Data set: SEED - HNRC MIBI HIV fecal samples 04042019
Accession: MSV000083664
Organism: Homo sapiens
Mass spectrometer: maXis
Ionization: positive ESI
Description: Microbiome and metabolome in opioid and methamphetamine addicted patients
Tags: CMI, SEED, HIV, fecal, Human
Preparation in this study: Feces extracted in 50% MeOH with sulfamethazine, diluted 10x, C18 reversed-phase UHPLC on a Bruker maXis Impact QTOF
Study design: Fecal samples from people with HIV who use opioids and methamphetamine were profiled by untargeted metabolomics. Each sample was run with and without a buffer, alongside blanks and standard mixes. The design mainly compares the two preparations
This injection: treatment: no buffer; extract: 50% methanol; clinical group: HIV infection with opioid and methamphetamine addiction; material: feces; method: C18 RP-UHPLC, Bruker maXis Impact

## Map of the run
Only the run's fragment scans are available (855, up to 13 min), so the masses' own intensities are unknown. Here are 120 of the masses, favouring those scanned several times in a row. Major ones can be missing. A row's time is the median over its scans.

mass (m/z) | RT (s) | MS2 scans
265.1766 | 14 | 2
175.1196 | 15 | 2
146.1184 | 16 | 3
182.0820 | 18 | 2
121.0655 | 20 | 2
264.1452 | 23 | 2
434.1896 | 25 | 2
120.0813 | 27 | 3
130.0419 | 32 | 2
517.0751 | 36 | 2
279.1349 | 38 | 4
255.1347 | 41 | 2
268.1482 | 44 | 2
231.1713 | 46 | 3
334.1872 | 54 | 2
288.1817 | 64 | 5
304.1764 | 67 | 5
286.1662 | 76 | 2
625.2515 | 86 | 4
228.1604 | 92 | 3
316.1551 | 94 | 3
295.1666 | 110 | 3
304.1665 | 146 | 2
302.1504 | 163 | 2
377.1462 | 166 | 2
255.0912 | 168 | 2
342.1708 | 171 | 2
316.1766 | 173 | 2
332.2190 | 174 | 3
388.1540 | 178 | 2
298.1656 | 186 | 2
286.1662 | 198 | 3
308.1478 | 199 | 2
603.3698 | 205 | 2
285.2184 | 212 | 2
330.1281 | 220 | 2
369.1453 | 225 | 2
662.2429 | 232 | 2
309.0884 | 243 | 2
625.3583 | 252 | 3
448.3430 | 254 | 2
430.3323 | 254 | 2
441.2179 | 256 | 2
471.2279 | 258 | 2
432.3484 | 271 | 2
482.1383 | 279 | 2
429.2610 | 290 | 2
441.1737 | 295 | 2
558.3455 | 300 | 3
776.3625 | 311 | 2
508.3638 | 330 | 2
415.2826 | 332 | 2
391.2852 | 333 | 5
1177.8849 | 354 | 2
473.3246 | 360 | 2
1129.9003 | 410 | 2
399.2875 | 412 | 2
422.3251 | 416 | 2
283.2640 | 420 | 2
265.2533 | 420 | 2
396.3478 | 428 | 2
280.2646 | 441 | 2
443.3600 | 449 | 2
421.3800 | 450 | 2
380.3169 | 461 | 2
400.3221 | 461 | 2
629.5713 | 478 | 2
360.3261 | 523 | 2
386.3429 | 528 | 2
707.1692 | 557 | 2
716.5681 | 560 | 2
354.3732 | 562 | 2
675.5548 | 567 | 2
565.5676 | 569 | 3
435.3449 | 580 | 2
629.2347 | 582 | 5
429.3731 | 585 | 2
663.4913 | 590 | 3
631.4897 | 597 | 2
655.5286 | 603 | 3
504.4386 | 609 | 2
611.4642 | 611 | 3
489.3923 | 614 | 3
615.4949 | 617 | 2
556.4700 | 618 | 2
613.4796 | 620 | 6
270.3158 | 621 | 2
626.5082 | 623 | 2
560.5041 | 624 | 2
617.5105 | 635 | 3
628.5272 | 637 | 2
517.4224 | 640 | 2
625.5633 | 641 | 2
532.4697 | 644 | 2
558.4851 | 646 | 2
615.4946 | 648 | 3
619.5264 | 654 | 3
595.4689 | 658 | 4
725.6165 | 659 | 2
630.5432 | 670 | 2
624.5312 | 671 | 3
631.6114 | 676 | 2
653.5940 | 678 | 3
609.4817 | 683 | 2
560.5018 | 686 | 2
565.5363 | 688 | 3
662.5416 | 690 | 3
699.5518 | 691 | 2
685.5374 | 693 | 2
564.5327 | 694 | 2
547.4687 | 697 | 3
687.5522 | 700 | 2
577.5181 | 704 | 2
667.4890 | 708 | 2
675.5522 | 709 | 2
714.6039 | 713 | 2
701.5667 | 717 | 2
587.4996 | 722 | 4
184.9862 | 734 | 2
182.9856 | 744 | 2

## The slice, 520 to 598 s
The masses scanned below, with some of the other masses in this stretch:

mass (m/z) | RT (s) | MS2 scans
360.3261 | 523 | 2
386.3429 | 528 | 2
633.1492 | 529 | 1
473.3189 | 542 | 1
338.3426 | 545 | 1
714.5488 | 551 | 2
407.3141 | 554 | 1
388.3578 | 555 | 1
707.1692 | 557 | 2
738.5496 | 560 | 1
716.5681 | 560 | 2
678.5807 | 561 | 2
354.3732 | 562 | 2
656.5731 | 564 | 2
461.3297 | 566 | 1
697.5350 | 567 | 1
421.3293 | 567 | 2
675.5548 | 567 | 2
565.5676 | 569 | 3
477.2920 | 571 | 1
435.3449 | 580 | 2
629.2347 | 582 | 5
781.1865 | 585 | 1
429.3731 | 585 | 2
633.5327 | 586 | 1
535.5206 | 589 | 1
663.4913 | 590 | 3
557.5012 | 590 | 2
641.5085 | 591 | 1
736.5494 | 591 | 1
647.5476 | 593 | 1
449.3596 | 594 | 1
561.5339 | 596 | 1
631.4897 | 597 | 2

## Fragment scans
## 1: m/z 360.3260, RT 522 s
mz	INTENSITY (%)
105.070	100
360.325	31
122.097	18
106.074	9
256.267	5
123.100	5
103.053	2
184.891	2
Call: [M+H]+ of C24H41NO; probably C16 0 N-Acyl 2-phenylethylamine, CCCCCCCCCCCCCCCC(=O)NCCc1ccccc1 or a near isomer. Likely class: Fatty Acyls.
Assigned peaks: m/z 105.070 C8H9+; m/z 122.097 C8H12N+; m/z 360.325 C24H42NO+ (precursor)

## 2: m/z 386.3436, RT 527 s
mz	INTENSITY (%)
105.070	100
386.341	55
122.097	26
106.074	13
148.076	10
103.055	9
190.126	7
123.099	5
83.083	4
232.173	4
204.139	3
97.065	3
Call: Tentatively the lipid FA 18:1 amide of phenethylamine (C26H43NO, [M+H]+).
Assigned peaks: m/z 103.055 C8H7+; m/z 105.070 C8H9+; m/z 122.097 C8H12N+; m/z 148.076 C9H10NO+; m/z 386.341 C26H44NO+ (precursor)

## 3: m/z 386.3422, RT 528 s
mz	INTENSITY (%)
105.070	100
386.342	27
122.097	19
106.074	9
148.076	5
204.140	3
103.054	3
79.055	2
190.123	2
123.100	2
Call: Tentatively the lipid FA 18:1 amide of phenethylamine (C26H43NO, [M+H]+).
Assigned peaks: m/z 105.070 C8H9+; m/z 122.097 C8H12N+; m/z 148.076 C9H10NO+; m/z 386.342 C26H44NO+ (precursor)

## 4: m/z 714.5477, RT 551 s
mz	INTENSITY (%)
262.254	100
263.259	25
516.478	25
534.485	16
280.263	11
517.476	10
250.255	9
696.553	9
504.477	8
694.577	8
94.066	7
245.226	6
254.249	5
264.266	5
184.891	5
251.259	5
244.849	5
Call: Tentatively the lipid HexCer 34:2;O3 (C40H75NO9, [M+H]+).
Assigned peaks: m/z 94.066 C6H8N+; m/z 245.226 C18H29+; m/z 250.255 C17H32N+; m/z 254.249 C16H32NO+; m/z 262.254 C18H32N+; m/z 516.478 C34H62NO2+; m/z 517.476 C38H61+; m/z 534.485 C38H62O+•

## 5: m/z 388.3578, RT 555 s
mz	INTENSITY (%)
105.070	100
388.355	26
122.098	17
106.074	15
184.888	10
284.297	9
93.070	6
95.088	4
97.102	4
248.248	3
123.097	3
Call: Tentatively N-(2-phenylethyl)octadecanamide, CCCCCCCCCCCCCCCCCC(=O)NCCc1ccccc1 or a related isomer (C26H45NO, [M+H]+). The candidate was generated in silico.
Assigned peaks: m/z 93.070 C7H9+; m/z 105.070 C8H9+; m/z 122.098 C8H12N+; m/z 284.297 C18H38NO+; m/z 388.355 C26H46NO+ (precursor)

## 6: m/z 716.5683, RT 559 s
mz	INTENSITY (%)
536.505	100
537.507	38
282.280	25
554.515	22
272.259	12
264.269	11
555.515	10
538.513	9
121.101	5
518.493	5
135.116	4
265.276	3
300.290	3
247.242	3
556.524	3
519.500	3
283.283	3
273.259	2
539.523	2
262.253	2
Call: C40H78NO9+; most likely C40H77NO9 as [M+H]+. No structure assigned. Likely class: Sphingolipids.
Assigned peaks: m/z 121.101 C9H13+; m/z 135.116 C10H15+; m/z 264.269 C18H34N+; m/z 272.259 C16H34NO2+; m/z 282.280 C18H36NO+; m/z 518.493 C34H64NO2+; m/z 536.505 C34H66NO3+; m/z 554.515 C34H68NO4+; m/z 555.515 C38H67O2+

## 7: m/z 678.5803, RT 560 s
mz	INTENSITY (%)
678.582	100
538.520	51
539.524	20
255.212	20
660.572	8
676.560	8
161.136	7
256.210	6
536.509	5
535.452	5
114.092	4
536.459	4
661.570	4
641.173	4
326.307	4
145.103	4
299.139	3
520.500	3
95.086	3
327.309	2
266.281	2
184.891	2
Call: Neutral losses: H2O to 660.572. Low-mass fragments fit 95.086 C7H11+.

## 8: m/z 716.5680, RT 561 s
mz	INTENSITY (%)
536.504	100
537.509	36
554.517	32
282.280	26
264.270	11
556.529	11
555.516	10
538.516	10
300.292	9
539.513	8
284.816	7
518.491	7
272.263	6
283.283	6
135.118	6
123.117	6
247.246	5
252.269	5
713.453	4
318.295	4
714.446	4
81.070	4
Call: C40H78NO9+; most likely C40H77NO9 as [M+H]+. No structure assigned.
Assigned peaks: m/z 123.117 C9H15+; m/z 135.118 C10H15+; m/z 252.269 C17H34N+; m/z 264.270 C18H34N+; m/z 282.280 C18H36NO+; m/z 300.292 C18H38NO2+; m/z 536.504 C34H66NO3+; m/z 554.517 C34H68NO4+; m/z 555.516 C38H67O2+

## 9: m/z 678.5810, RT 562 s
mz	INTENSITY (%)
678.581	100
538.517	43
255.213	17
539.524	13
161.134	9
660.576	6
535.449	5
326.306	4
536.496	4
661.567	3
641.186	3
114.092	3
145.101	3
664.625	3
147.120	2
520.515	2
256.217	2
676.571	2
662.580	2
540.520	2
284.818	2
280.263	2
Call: Low-mass fragments fit 161.134 C12H17+, 114.092 C6H12NO+.

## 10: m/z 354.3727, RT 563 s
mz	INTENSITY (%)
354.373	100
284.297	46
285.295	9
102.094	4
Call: C23H48NO+; most likely C23H47NO as [M+H]+. No structure assigned.
Assigned peaks: m/z 284.297 C18H38NO+ loss of C5H10; m/z 354.373 C23H48NO+ (precursor)

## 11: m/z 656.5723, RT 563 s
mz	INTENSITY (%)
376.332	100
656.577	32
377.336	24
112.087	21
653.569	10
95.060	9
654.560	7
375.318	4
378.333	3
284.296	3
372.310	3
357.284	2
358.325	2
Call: Low-mass fragments fit 112.087 C5H10N3+, 95.060 C5H7N2+.

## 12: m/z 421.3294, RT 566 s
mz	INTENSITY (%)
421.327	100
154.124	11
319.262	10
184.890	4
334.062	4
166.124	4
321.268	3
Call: Low-mass fragments fit 166.124 C10H16NO+, 154.124 C9H16NO+.

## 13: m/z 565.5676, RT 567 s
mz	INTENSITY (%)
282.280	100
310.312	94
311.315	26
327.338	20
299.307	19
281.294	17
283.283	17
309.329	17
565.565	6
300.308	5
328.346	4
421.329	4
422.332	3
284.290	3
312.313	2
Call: [M+H]+ of C36H72N2O2; probably N-[2-(hexadecanoylamino)ethyl]octadecanamide, CCCCCCCCCCCCCCCCCC(=O)NCCNC(=O)CCCCCCCCCCCCCCC or a near isomer.
Assigned peaks: m/z 282.280 C18H36NO+; m/z 299.307 C18H39N2O+; m/z 309.329 C20H41N2+; m/z 310.312 C20H40NO+; m/z 327.338 C20H43N2O+; m/z 565.565 C36H73N2O2+ (precursor)

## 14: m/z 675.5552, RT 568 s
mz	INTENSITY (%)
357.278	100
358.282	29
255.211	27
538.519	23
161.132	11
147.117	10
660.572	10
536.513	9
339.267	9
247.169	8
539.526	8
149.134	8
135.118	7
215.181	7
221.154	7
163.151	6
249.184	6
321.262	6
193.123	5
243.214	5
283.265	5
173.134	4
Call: C42H75O6+; most likely C42H74O6 as [M+H]+. No structure assigned. Likely class: Steroids and steroid derivatives. This scan alone may not settle the call.
Assigned peaks: m/z 135.118 C10H15+; m/z 147.117 C11H15+; m/z 161.132 C12H17+; m/z 173.134 C13H17+; m/z 193.123 C12H17O2+; m/z 215.181 C16H23+; m/z 221.154 C14H21O2+; m/z 247.169 C16H23O2+; m/z 255.211 C19H27+; m/z 283.265 C18H35O2+; m/z 357.278 C24H37O2+
Structure candidates for C42H74O6 [M+H]+, most likely first: CCCCCCC(O)CCCCCCCCCCC(=O)OC1CCC2(C)C(CCC3C2CC(O)C2(C)C(C(C)CCC(=O)O)CCC32)C1 (in silico) (0.07); CCCCCCC(O)CCCCCCCCCCC(=O)OC1CCC2(C)C(C1)CC(O)C1C2CCC2(C)C(C(C)CCC(=O)O)CCC12 (in silico) (0.05); something else (0.88)

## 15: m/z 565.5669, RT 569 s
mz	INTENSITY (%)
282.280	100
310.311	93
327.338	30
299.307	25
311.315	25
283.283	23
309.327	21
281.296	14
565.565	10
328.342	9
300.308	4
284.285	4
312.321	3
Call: [M+H]+ of C36H72N2O2; probably N-[2-(hexadecanoylamino)ethyl]octadecanamide, CCCCCCCCCCCCCCCCCC(=O)NCCNC(=O)CCCCCCCCCCCCCCC or a near isomer.
Assigned peaks: m/z 281.296 C18H37N2+; m/z 282.280 C18H36NO+; m/z 299.307 C18H39N2O+; m/z 309.327 C20H41N2+; m/z 310.311 C20H40NO+; m/z 327.338 C20H43N2O+; m/z 565.565 C36H73N2O2+ (precursor)

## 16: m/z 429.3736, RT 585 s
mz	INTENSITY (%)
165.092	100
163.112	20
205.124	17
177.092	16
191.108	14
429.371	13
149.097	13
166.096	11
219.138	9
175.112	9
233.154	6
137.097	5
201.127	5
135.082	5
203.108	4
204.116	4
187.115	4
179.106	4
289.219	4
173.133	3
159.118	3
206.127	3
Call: C29H49O2+; most likely C29H48O2 as [M+H]+. No structure assigned.
Assigned peaks: m/z 135.082 C9H11O+; m/z 137.097 C9H13O+; m/z 149.097 C10H13O+; m/z 163.112 C11H15O+; m/z 165.092 C10H13O2+; m/z 175.112 C12H15O+; m/z 177.092 C11H13O2+; m/z 191.108 C12H15O2+; m/z 203.108 C13H15O2+; m/z 205.124 C13H17O2+; m/z 219.138 C14H19O2+; m/z 233.154 C15H21O2+; m/z 429.371 C29H49O2+ (precursor)

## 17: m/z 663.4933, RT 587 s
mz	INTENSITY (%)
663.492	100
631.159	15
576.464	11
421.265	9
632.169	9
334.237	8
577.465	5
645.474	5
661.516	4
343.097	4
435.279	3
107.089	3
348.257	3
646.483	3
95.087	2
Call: Composition C36H68N2NaO7+; not identified further. This scan alone may not settle the call.

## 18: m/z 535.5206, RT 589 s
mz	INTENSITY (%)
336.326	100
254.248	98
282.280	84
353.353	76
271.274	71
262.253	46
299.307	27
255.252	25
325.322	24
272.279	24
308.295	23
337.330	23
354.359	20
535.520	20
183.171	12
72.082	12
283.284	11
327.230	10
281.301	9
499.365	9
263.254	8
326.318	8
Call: C34H67N2O2+; most likely C34H66N2O2 as [M+H]+. No structure assigned.
Assigned peaks: m/z 254.248 C16H32NO+; m/z 262.253 C18H32N+; m/z 282.280 C18H36NO+; m/z 299.307 C18H39N2O+; m/z 308.295 C20H38NO+; m/z 325.322 C20H41N2O+; m/z 336.326 C22H42NO+; m/z 353.353 C22H45N2O+; m/z 535.520 C34H67N2O2+ (precursor)
Structure candidates for C34H66N2O2 [M+H]+, most likely first: CCCCCCCCC=CCCCCCCCC(=O)NCCCCNC(=O)CCCCCCCCCCC (in silico) (0.18); something else (0.82)

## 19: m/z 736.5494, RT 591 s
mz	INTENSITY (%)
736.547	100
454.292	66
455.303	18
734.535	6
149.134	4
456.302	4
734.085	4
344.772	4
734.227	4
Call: Tentative composition C44H75NNaO6+. This scan alone may not settle the call.

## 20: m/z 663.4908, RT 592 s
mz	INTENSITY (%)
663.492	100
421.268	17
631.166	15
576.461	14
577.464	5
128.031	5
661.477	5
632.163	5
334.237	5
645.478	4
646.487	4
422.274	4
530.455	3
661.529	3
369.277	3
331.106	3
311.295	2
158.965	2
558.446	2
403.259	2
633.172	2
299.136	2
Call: Composition C36H68N2NaO7+; not identified further. This scan alone may not settle the call.

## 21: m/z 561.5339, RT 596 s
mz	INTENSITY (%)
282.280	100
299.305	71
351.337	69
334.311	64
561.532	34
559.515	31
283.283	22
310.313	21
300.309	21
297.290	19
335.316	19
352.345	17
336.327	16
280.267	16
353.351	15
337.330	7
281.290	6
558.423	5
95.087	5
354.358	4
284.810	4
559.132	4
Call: Formula candidates: C36H69N2O2+, score 0.12.

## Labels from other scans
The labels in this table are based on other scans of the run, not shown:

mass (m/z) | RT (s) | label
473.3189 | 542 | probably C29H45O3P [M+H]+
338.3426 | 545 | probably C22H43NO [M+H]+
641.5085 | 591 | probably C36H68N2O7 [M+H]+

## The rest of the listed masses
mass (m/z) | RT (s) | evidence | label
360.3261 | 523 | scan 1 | likely C16 0 N-Acyl 2-phenylethylamine or an isomer, C24H41NO [M+H]+
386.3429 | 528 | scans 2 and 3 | tentatively FA 18:1 amide of phenethylamine, C26H43NO [M+H]+
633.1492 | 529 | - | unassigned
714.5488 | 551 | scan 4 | tentatively HexCer 34:2;O3, C40H75NO9 [M+H]+
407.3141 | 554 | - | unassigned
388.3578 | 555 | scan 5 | tentatively N-(2-phenylethyl)octadecanamide or an isomer, C26H45NO [M+H]+
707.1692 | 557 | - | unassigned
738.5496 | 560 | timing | probably [M+Na]+ of the molecule that gives 716.5681 (C40H77NO9)
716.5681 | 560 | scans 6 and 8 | probably C40H77NO9 [M+H]+
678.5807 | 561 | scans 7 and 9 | unassigned
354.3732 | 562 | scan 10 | probably C23H47NO [M+H]+
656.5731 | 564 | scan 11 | unassigned
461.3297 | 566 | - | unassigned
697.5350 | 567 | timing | probably [M+Na]+ of the molecule that gives 675.5548 (C42H74O6)
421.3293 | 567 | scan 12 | unassigned
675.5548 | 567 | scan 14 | probably C42H74O6 [M+H]+
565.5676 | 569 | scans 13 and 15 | likely N-[2-(hexadecanoylamino)ethyl]octadecanamide or an isomer, C36H72N2O2 [M+H]+, usually a lab contaminant
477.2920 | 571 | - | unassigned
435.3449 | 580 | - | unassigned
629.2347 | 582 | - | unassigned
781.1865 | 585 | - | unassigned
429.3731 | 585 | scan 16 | probably C29H48O2 [M+H]+
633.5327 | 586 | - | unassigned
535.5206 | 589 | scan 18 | probably C34H66N2O2 [M+H]+
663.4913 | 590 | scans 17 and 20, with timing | probably [M+Na]+ of the molecule that gives 641.5085 (C36H68N2O7)
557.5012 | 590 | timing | probably [M+Na]+ of the molecule that gives 535.5206 (C34H66N2O2)
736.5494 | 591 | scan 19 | tentatively C44H75NNaO6+
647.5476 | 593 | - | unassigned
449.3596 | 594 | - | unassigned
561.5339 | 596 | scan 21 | unassigned
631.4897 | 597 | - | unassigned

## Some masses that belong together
- At 560 s, 2 masses probably come from one molecule, C40H77NO9: 716.5681 [M+H]+ and 738.5496 [M+Na]+.
- At 567 s, 2 masses probably come from one molecule, C42H74O6: 675.5548 [M+H]+ and 697.5350 [M+Na]+.
- At 589 s, 2 masses probably come from one molecule, C34H66N2O2: 535.5206 [M+H]+ and 557.5012 [M+Na]+.
- At 591 s, 2 masses probably come from one molecule, C36H68N2O7: 641.5085 [M+H]+ and 663.4913 [M+Na]+.